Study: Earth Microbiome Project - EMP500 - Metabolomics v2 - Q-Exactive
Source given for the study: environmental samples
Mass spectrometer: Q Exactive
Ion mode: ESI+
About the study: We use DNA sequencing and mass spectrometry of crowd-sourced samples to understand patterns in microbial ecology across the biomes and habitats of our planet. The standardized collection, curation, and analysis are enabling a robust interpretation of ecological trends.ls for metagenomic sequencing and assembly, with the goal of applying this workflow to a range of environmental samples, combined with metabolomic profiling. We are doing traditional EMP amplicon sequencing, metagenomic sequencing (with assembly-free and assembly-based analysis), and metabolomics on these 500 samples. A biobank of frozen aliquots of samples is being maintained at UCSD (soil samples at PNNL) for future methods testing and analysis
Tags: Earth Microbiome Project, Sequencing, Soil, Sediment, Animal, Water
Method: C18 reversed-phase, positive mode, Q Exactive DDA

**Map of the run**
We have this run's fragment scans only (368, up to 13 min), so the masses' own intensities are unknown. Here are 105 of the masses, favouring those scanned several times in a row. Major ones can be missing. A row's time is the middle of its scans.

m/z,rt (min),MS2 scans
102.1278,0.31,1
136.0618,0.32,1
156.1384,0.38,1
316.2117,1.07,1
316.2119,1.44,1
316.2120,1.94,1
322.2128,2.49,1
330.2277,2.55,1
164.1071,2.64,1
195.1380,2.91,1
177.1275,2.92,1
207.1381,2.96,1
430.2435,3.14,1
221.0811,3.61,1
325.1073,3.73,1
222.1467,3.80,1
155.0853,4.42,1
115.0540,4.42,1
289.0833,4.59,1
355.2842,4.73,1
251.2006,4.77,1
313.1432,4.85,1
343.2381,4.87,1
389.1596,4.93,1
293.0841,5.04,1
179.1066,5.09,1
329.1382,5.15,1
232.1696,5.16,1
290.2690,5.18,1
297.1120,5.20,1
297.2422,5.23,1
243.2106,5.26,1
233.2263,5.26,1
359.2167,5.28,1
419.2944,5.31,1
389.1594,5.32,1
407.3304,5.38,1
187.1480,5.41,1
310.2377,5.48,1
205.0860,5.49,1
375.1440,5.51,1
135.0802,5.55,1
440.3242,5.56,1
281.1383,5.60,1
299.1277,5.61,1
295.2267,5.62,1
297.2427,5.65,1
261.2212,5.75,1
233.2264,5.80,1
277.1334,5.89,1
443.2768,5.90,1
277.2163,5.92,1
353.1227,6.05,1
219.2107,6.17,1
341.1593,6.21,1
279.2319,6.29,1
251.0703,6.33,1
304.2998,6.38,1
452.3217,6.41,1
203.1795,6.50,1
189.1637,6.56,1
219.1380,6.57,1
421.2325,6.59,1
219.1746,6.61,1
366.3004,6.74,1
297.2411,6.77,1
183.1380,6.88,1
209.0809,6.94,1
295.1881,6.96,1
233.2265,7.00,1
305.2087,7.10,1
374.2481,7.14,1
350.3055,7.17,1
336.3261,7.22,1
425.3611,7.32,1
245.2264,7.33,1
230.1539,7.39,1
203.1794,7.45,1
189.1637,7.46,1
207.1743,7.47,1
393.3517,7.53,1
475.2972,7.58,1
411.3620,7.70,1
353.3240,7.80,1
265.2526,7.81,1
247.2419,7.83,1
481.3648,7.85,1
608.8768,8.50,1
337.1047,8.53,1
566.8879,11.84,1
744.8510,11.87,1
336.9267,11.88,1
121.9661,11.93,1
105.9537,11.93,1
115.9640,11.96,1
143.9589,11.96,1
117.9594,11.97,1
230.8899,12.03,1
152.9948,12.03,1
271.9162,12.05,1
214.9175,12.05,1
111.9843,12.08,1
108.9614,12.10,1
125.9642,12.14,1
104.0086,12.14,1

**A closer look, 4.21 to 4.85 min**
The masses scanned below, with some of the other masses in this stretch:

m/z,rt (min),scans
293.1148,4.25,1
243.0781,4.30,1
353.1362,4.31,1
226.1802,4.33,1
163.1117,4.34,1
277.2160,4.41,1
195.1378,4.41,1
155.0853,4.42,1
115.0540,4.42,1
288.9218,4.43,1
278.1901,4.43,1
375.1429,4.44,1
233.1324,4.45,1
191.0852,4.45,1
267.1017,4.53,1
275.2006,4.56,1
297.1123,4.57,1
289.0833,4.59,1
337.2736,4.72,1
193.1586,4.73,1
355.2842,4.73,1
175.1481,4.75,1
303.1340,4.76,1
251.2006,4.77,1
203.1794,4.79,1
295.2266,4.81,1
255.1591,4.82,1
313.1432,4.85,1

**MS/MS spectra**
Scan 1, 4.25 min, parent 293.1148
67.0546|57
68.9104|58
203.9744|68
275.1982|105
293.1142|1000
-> Ion formula probably C14H22KO4+. This ion alone may not settle the call.

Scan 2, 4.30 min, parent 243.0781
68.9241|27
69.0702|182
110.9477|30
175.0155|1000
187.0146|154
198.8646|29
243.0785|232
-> Ion C11H16O4P+, likely [M+H]+ of C11H15O4P; structure open. Class: Organic phosphoric acids and derivatives.
Assigned peaks: 69.0702 C5H9+ (loss of C6H7O4P) | 175.0155 C6H8O4P+ (loss of C5H8) | 187.0146 C7H8O4P+ (loss of C4H8) | 243.0785 C11H16O4P+ precursor
Ranked candidates for C11H15O4P [M+H]+: CC1(C)COP(=O)(Oc2ccccc2)OC1, p=0.49 | CC1(C)CCOP(=O)(Oc2ccccc2)O1, p=0.08 | CC1CC(C)OP(=O)(Oc2ccccc2)O1, p=0.03 | not listed, p=0.40

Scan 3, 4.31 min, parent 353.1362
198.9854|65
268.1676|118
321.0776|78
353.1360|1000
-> Ion formula probably C19H22NaO5+. This ion alone may not settle the call.

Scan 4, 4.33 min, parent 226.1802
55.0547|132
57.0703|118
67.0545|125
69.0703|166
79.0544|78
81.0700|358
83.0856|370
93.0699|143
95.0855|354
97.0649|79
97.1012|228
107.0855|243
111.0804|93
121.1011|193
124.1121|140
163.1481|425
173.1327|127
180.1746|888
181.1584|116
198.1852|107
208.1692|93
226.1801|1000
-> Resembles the [M+H-H2O]+ spectrum of FA 13:1;O2 (m/z 227.1642); the precursor differs by +HN -O. That gives C13H24NO2+. Likely change: O replaced by NH (such as acid to amide). The scaffold is a hypothesis.
Assigned peaks: 55.0547 C4H7+ (loss of C9H17NO2) | 57.0703 C4H9+ (loss of C9H15NO2) | 67.0545 C5H7+ (loss of C8H17NO2) | 69.0703 C5H9+ (loss of C8H15NO2) | 79.0544 C6H7+ (loss of C7H17NO2) | 81.0700 C6H9+ (loss of C7H15NO2) | 83.0856 C6H11+ (loss of C7H13NO2) | 93.0699 C7H9+ (loss of C6H15NO2) | 95.0855 C7H11+ (loss of C6H13NO2) | 97.0649 C6H9O+ (loss of C7H15NO) | 97.1012 C7H13+ (loss of C6H11NO2) | 107.0855 C8H11+ (loss of C5H13NO2) | 111.0804 C7H11O+ (loss of C6H13NO) | 121.1011 C9H13+ (loss of C4H11NO2) | 124.1121 C8H14N+ (loss of C5H10O2) | 163.1481 C12H19+ (loss of CH5NO2) | 180.1746 C12H22N+ (loss of CH2O2) | 181.1584 C12H21O+ (loss of CH3NO) | 226.1801 C13H24NO2+ precursor

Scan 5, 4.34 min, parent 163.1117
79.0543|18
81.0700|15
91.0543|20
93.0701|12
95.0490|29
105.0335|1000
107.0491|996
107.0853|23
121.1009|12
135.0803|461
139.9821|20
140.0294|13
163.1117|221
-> Composition C11H15O+; not identified further.
Assigned peaks: 105.0335 C7H5O+ (loss of C4H10) | 107.0491 C7H7O+ (loss of C4H8) | 135.0803 C9H11O+ (loss of C2H4) | 163.1117 C11H15O+ precursor

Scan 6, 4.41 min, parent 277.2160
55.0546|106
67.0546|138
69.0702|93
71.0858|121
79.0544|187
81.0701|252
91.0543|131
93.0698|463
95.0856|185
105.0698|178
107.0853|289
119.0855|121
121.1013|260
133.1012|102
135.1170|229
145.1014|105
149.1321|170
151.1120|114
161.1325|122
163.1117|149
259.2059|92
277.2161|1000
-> Composition C18H29O2+; not identified further.
Assigned peaks: 55.0546 C4H7+ | 67.0546 C5H7+ | 69.0702 C5H9+ | 71.0858 C5H11+ | 79.0544 C6H7+ (loss of C12H22O2) | 81.0701 C6H9+ (loss of C12H20O2) | 91.0543 C7H7+ (loss of C11H22O2) | 93.0698 C7H9+ (loss of C11H20O2) | 95.0856 C7H11+ (loss of C11H18O2) | 105.0698 C8H9+ (loss of C10H20O2) | 107.0853 C8H11+ (loss of C10H18O2) | 119.0855 C9H11+ (loss of C9H18O2) | 121.1013 C9H13+ (loss of C9H16O2) | 133.1012 C10H13+ (loss of C8H16O2) | 135.1170 C10H15+ (loss of C8H14O2) | 145.1014 C11H13+ (loss of C7H16O2) | 149.1321 C11H17+ (loss of C7H12O2) | 151.1120 C10H15O+ (loss of C8H14O) | 161.1325 C12H17+ (loss of C6H12O2) | 163.1117 C11H15O+ (loss of C7H14O) | 259.2059 C18H27O+ (loss of H2O) | 277.2161 C18H29O2+ precursor

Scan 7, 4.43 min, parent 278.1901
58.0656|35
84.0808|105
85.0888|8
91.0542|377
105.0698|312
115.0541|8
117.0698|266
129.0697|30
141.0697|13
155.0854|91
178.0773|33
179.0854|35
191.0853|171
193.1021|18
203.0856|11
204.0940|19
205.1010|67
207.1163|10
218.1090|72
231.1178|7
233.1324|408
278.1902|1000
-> Level 2: Amitriptyline | C20H23N | [M+H]+ | CN(C)CCC=C1c2ccccc2CCc2ccccc21 Stereochemistry is not determined. Compound class: Dibenzocycloheptenes.
Assigned peaks: 58.0656 C3H8N+ dimethyliminium | 84.0808 C5H10N+ (loss of C15H14) | 91.0542 C7H7+ benzyl/tropylium | 105.0698 C8H9+ (loss of C12H15N) | 115.0541 C9H7+ (loss of C11H17N) | 117.0698 C9H9+ (loss of C11H15N) | 129.0697 C10H9+ (loss of C10H15N) | 141.0697 C11H9+ (loss of C9H15N) | 155.0854 C12H11+ (loss of C8H13N) | 179.0854 C14H11+ (loss of C6H13N) | 191.0853 C15H11+ (loss of C5H13N) | 193.1021 C15H13+ (loss of C5H11N) | 205.1010 C16H13+ (piece *C=C1c2ccccc2CCc2ccccc21) | 207.1163 C16H15+ (piece *C=C1c2ccccc2CCc2ccccc21) | 218.1090 C17H14+• | 233.1324 C18H17+ (loss of C2H7N) | 278.1902 C20H24N+ precursor

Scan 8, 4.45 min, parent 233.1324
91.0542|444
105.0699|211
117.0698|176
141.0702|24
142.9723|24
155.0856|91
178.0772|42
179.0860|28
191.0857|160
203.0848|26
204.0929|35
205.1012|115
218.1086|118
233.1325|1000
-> Composition C18H17+; not identified further.
Assigned peaks: 91.0542 C7H7+ (loss of C11H10) | 105.0699 C8H9+ (loss of C10H8) | 117.0698 C9H9+ (loss of C9H8) | 141.0702 C11H9+ (loss of C7H8) | 155.0856 C12H11+ (loss of C6H6) | 179.0860 C14H11+ (loss of C4H6) | 191.0857 C15H11+ (loss of C3H6) | 203.0848 C16H11+ (loss of C2H6) | 205.1012 C16H13+ (loss of C2H4) | 218.1086 C17H14+• | 233.1325 C18H17+ precursor

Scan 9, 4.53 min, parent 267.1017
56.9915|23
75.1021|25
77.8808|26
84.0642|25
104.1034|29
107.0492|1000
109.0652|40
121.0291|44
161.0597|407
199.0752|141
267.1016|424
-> Composition C17H15O3+; not identified further.
Assigned peaks: 107.0492 C7H7O+ (loss of C10H8O2) | 109.0652 C7H9O+ (loss of C10H6O2) | 121.0291 C7H5O2+ (loss of C10H10O) | 161.0597 C10H9O2+ (loss of C7H6O) | 199.0752 C13H11O2+ (loss of C4H4O) | 267.1016 C17H15O3+ precursor

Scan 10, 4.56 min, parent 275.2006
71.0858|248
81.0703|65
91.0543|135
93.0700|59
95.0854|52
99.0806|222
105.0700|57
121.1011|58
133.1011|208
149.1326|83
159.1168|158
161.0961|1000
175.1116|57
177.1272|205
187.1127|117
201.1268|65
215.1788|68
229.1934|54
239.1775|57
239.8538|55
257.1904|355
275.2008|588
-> Composition C18H27O2+; not identified further.
Assigned peaks: 71.0858 C5H11+ | 81.0703 C6H9+ (loss of C12H18O2) | 91.0543 C7H7+ (loss of C11H20O2) | 93.0700 C7H9+ (loss of C11H18O2) | 95.0854 C7H11+ (loss of C11H16O2) | 99.0806 C6H11O+ (loss of C12H16O) | 105.0700 C8H9+ (loss of C10H18O2) | 121.1011 C9H13+ (loss of C9H14O2) | 133.1011 C10H13+ (loss of C8H14O2) | 149.1326 C11H17+ (loss of C7H10O2) | 159.1168 C12H15+ (loss of C6H12O2) | 161.0961 C11H13O+ (loss of C7H14O) | 175.1116 C12H15O+ (loss of C6H12O) | 177.1272 C12H17O+ (loss of C6H10O) | 187.1127 C13H15O+ (loss of C5H12O) | 201.1268 C14H17O+ (loss of C4H10O) | 215.1788 C16H23+ (loss of C2H4O2) | 257.1904 C18H25O+ (loss of H2O) | 275.2008 C18H27O2+ precursor

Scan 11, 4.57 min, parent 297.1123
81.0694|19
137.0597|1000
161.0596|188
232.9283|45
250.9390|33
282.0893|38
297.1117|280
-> Ion C18H17O4+, likely [M+H]+ of C18H16O4; structure open.
Assigned peaks: 137.0597 C8H9O2+ (loss of C10H8O2) | 161.0596 C10H9O2+ (loss of C8H8O2) | 297.1117 C18H17O4+ precursor
Ranked candidates for C18H16O4 [M+H]+: 2-[2-(4-hydroxy-3-methoxyphenyl)ethyl]chromen-4-one, COc1cc(CCc2cc(=O)c3ccccc3o2)ccc1O, p=0.23 | 2-[2-(2-hydroxy-4-methoxyphenyl)ethyl]chromen-4-one, COc1ccc(CCc2cc(=O)c3ccccc3o2)c(O)c1, p=0.09 | not listed, p=0.68

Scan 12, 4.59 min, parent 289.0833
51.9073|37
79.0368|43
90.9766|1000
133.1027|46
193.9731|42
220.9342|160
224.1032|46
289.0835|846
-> Composition C17H14NaO3+; not identified further. This ion alone may not settle the call. Some main peaks are unassigned, so the spectrum may be mixed.

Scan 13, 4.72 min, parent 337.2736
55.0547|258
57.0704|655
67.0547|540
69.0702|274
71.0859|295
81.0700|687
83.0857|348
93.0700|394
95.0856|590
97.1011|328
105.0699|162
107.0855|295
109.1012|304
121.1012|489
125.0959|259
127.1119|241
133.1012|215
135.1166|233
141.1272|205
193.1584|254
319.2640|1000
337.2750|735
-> Level 3: related to the [M+H-2H2O]+ ion of 8-hydroxy-8-(3-octyloxiran-2-yl)octanoic acid, CCCCCCCCC1OC1C(O)CCCCCCC(=O)O, with +C3H6O (+58.0419 Da). That gives C21H37O3+. The formula is firmer than the structure.
Assigned peaks: 55.0547 C4H7+ | 57.0704 C4H9+ | 67.0547 C5H7+ | 69.0702 C5H9+ | 71.0859 C5H11+ | 81.0700 C6H9+ | 83.0857 C6H11+ | 93.0700 C7H9+ | 95.0856 C7H11+ | 97.1011 C7H13+ | 105.0699 C8H9+ | 107.0855 C8H11+ | 109.1012 C8H13+ | 121.1012 C9H13+ | 125.0959 C8H13O+ | 127.1119 C8H15O+ | 133.1012 C10H13+ | 135.1166 C10H15+ | 141.1272 C9H17O+ (loss of C12H20O2) | 193.1584 C13H21O+ (loss of C8H16O2) | 319.2640 C21H35O2+ (loss of H2O) | 337.2750 C21H37O3+ precursor

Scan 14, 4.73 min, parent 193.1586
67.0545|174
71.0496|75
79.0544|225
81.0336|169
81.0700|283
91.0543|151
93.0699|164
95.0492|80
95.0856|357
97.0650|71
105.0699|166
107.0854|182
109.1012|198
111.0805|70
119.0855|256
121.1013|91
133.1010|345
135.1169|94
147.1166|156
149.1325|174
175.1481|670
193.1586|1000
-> Composition C13H21O+; not identified further.
Assigned peaks: 67.0545 C5H7+ (loss of C8H14O) | 71.0496 C4H7O+ (loss of C9H14) | 79.0544 C6H7+ (loss of C7H14O) | 81.0336 C5H5O+ (loss of C8H16) | 81.0700 C6H9+ (loss of C7H12O) | 91.0543 C7H7+ (loss of C6H14O) | 93.0699 C7H9+ (loss of C6H12O) | 95.0492 C6H7O+ (loss of C7H14) | 95.0856 C7H11+ (loss of C6H10O) | 97.0650 C6H9O+ (loss of C7H12) | 105.0699 C8H9+ (loss of C5H12O) | 107.0854 C8H11+ (loss of C5H10O) | 109.1012 C8H13+ (loss of C5H8O) | 111.0805 C7H11O+ (loss of C6H10) | 119.0855 C9H11+ (loss of C4H10O) | 121.1013 C9H13+ (loss of C4H8O) | 133.1010 C10H13+ (loss of C3H8O) | 135.1169 C10H15+ (loss of C3H6O) | 147.1166 C11H15+ (loss of C2H6O) | 149.1325 C11H17+ (loss of C2H4O) | 175.1481 C13H19+ (loss of H2O) | 193.1586 C13H21O+ precursor

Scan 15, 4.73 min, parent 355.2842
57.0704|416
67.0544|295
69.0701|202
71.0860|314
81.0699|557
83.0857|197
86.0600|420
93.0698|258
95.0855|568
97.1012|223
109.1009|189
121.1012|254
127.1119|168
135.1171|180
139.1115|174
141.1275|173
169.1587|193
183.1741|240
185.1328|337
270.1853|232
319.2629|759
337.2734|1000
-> Composition C21H39O4+; not identified further.
Assigned peaks: 57.0704 C4H9+ | 67.0544 C5H7+ | 69.0701 C5H9+ | 71.0860 C5H11+ | 81.0699 C6H9+ | 83.0857 C6H11+ | 93.0698 C7H9+ | 95.0855 C7H11+ | 97.1012 C7H13+ | 109.1009 C8H13+ | 121.1012 C9H13+ | 127.1119 C8H15O+ | 135.1171 C10H15+ | 139.1115 C9H15O+ | 141.1275 C9H17O+ | 169.1587 C11H21O+ (loss of C10H18O3) | 183.1741 C12H23O+ (loss of C9H16O3) | 185.1328 C14H17+ | 319.2629 C21H35O2+ (loss of 2 H2O) | 337.2734 C21H37O3+ (loss of H2O)

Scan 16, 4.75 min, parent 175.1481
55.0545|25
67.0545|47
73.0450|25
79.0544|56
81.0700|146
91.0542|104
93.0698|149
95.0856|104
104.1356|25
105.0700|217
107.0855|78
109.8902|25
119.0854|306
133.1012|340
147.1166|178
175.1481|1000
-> Composition C13H19+; not identified further.
Assigned peaks: 55.0545 C4H7+ (loss of C9H12) | 67.0545 C5H7+ (loss of C8H12) | 79.0544 C6H7+ (loss of C7H12) | 81.0700 C6H9+ (loss of C7H10) | 91.0542 C7H7+ (loss of C6H12) | 93.0698 C7H9+ (loss of C6H10) | 95.0856 C7H11+ (loss of C6H8) | 105.0700 C8H9+ (loss of C5H10) | 107.0855 C8H11+ (loss of C5H8) | 119.0854 C9H11+ (loss of C4H8) | 133.1012 C10H13+ (loss of C3H6) | 147.1166 C11H15+ (loss of C2H4) | 175.1481 C13H19+ precursor

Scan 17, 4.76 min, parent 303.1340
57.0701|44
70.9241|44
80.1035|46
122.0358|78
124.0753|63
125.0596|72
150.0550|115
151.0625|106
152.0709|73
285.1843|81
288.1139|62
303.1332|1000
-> Composition C16H19N2O4+; not identified further.
Assigned peaks: 57.0701 C4H9+ | 122.0358 C7H6O2+• | 124.0753 C7H10NO+ (loss of C9H9NO3) | 125.0596 C7H9O2+ (loss of C9H10N2O2) | 150.0550 C8H8NO2+ (loss of C8H11NO2) | 151.0625 C8H9NO2+• | 152.0709 C8H10NO2+ (loss of C8H9NO2) | 303.1332 C16H19N2O4+ precursor

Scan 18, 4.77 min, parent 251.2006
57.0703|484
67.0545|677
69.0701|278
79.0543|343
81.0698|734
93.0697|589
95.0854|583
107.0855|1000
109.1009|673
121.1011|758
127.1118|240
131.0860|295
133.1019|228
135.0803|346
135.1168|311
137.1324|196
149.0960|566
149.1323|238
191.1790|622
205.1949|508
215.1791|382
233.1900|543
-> Composition C16H27O2+; not identified further. Class: Fatty Acyls.
Assigned peaks: 57.0703 C4H9+ (loss of C12H18O2) | 67.0545 C5H7+ (loss of C11H20O2) | 69.0701 C5H9+ (loss of C11H18O2) | 79.0543 C6H7+ (loss of C10H20O2) | 81.0698 C6H9+ (loss of C10H18O2) | 93.0697 C7H9+ (loss of C9H18O2) | 95.0854 C7H11+ (loss of C9H16O2) | 107.0855 C8H11+ (loss of C8H16O2) | 109.1009 C8H13+ (loss of C8H14O2) | 121.1011 C9H13+ (loss of C7H14O2) | 127.1118 C8H15O+ (loss of C8H12O) | 131.0860 C10H11+ | 133.1019 C10H13+ (loss of C6H14O2) | 135.0803 C9H11O+ (loss of C7H16O) | 135.1168 C10H15+ (loss of C6H12O2) | 137.1324 C10H17+ (loss of C6H10O2) | 149.0960 C10H13O+ (loss of C6H14O) | 149.1323 C11H17+ (loss of C5H10O2) | 191.1790 C14H23+ (loss of C2H4O2) | 205.1949 C15H25+ (loss of CH2O2) | 215.1791 C16H23+ (loss of 2 H2O) | 233.1900 C16H25O+ (loss of H2O)

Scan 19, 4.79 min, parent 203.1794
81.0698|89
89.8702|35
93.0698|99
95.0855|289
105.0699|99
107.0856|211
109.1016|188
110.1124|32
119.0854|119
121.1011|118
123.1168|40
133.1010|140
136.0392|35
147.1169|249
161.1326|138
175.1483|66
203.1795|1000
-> Composition C15H23+; not identified further.
Assigned peaks: 81.0698 C6H9+ (loss of C9H14) | 93.0698 C7H9+ (loss of C8H14) | 95.0855 C7H11+ (loss of C8H12) | 105.0699 C8H9+ (loss of C7H14) | 107.0856 C8H11+ (loss of C7H12) | 109.1016 C8H13+ (loss of C7H10) | 119.0854 C9H11+ (loss of C6H12) | 121.1011 C9H13+ (loss of C6H10) | 123.1168 C9H15+ (loss of C6H8) | 133.1010 C10H13+ (loss of C5H10) | 147.1169 C11H15+ (loss of C4H8) | 161.1326 C12H17+ (loss of C3H6) | 175.1483 C13H19+ (loss of C2H4) | 203.1795 C15H23+ precursor

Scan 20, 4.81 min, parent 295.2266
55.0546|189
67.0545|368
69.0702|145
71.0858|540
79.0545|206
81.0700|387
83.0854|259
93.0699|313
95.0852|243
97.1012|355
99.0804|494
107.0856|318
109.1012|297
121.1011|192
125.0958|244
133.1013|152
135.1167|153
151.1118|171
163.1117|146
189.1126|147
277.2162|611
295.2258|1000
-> Composition C18H31O3+; not identified further. Class: Fatty Acyls.
Assigned peaks: 55.0546 C4H7+ | 67.0545 C5H7+ | 69.0702 C5H9+ | 71.0858 C5H11+ | 79.0545 C6H7+ | 81.0700 C6H9+ | 83.0854 C6H11+ | 93.0699 C7H9+ | 95.0852 C7H11+ | 97.1012 C7H13+ (loss of C11H18O3) | 99.0804 C6H11O+ (loss of C12H20O2) | 107.0856 C8H11+ (loss of C10H20O3) | 109.1012 C8H13+ (loss of C10H18O3) | 121.1011 C9H13+ (loss of C9H18O3) | 125.0958 C8H13O+ (loss of C10H18O2) | 133.1013 C10H13+ (loss of C8H18O3) | 135.1167 C10H15+ (loss of C8H16O3) | 151.1118 C10H15O+ (loss of C8H16O2) | 163.1117 C11H15O+ (loss of C7H16O2) | 277.2162 C18H29O2+ (loss of H2O) | 295.2258 C18H31O3+ precursor

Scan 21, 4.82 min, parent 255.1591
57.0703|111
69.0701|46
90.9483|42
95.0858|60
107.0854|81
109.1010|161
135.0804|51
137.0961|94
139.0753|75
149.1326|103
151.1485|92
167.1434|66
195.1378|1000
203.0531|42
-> Composition C14H23O4+; not identified further.
Assigned peaks: 57.0703 C4H9+ (loss of C10H14O4) | 69.0701 C5H9+ (loss of C9H14O4) | 95.0858 C7H11+ (loss of C7H12O4) | 107.0854 C8H11+ (loss of C6H12O4) | 109.1010 C8H13+ (loss of C6H10O4) | 135.0804 C9H11O+ (loss of C5H12O3) | 137.0961 C9H13O+ (loss of C5H10O3) | 139.0753 C8H11O2+ (loss of C6H12O2) | 149.1326 C11H17+ (loss of C3H6O4) | 151.1485 C11H19+ (loss of C3H4O4) | 167.1434 C11H19O+ (loss of C3H4O3) | 195.1378 C12H19O2+ (loss of C2H4O2)

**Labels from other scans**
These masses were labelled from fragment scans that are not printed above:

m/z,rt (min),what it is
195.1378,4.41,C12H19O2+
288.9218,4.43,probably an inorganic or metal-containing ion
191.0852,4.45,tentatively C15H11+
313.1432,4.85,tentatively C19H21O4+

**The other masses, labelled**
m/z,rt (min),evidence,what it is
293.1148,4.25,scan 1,tentatively C14H22KO4+
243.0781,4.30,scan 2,probably C11H15O4P [M+H]+
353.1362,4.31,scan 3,tentatively C19H22NaO5+
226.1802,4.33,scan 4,C13H24NO2+
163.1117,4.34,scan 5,C11H15O+
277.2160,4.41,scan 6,C18H29O2+
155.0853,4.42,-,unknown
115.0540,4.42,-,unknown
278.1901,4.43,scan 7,"putatively Amitriptyline, C20H23N [M+H]+"
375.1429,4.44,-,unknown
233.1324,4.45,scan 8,C18H17+
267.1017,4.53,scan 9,C17H15O3+
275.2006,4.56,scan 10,C18H27O2+
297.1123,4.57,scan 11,probably C18H16O4 [M+H]+
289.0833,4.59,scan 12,probably C17H14NaO3+ (the spectrum may be mixed)
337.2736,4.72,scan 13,C21H37O3+
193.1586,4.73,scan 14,C13H21O+
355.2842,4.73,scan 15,C21H39O4+
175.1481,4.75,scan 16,C13H19+
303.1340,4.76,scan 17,C16H19N2O4+
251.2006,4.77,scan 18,C16H27O2+
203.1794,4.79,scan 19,C15H23+
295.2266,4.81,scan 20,C18H31O3+
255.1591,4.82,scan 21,C14H23O4+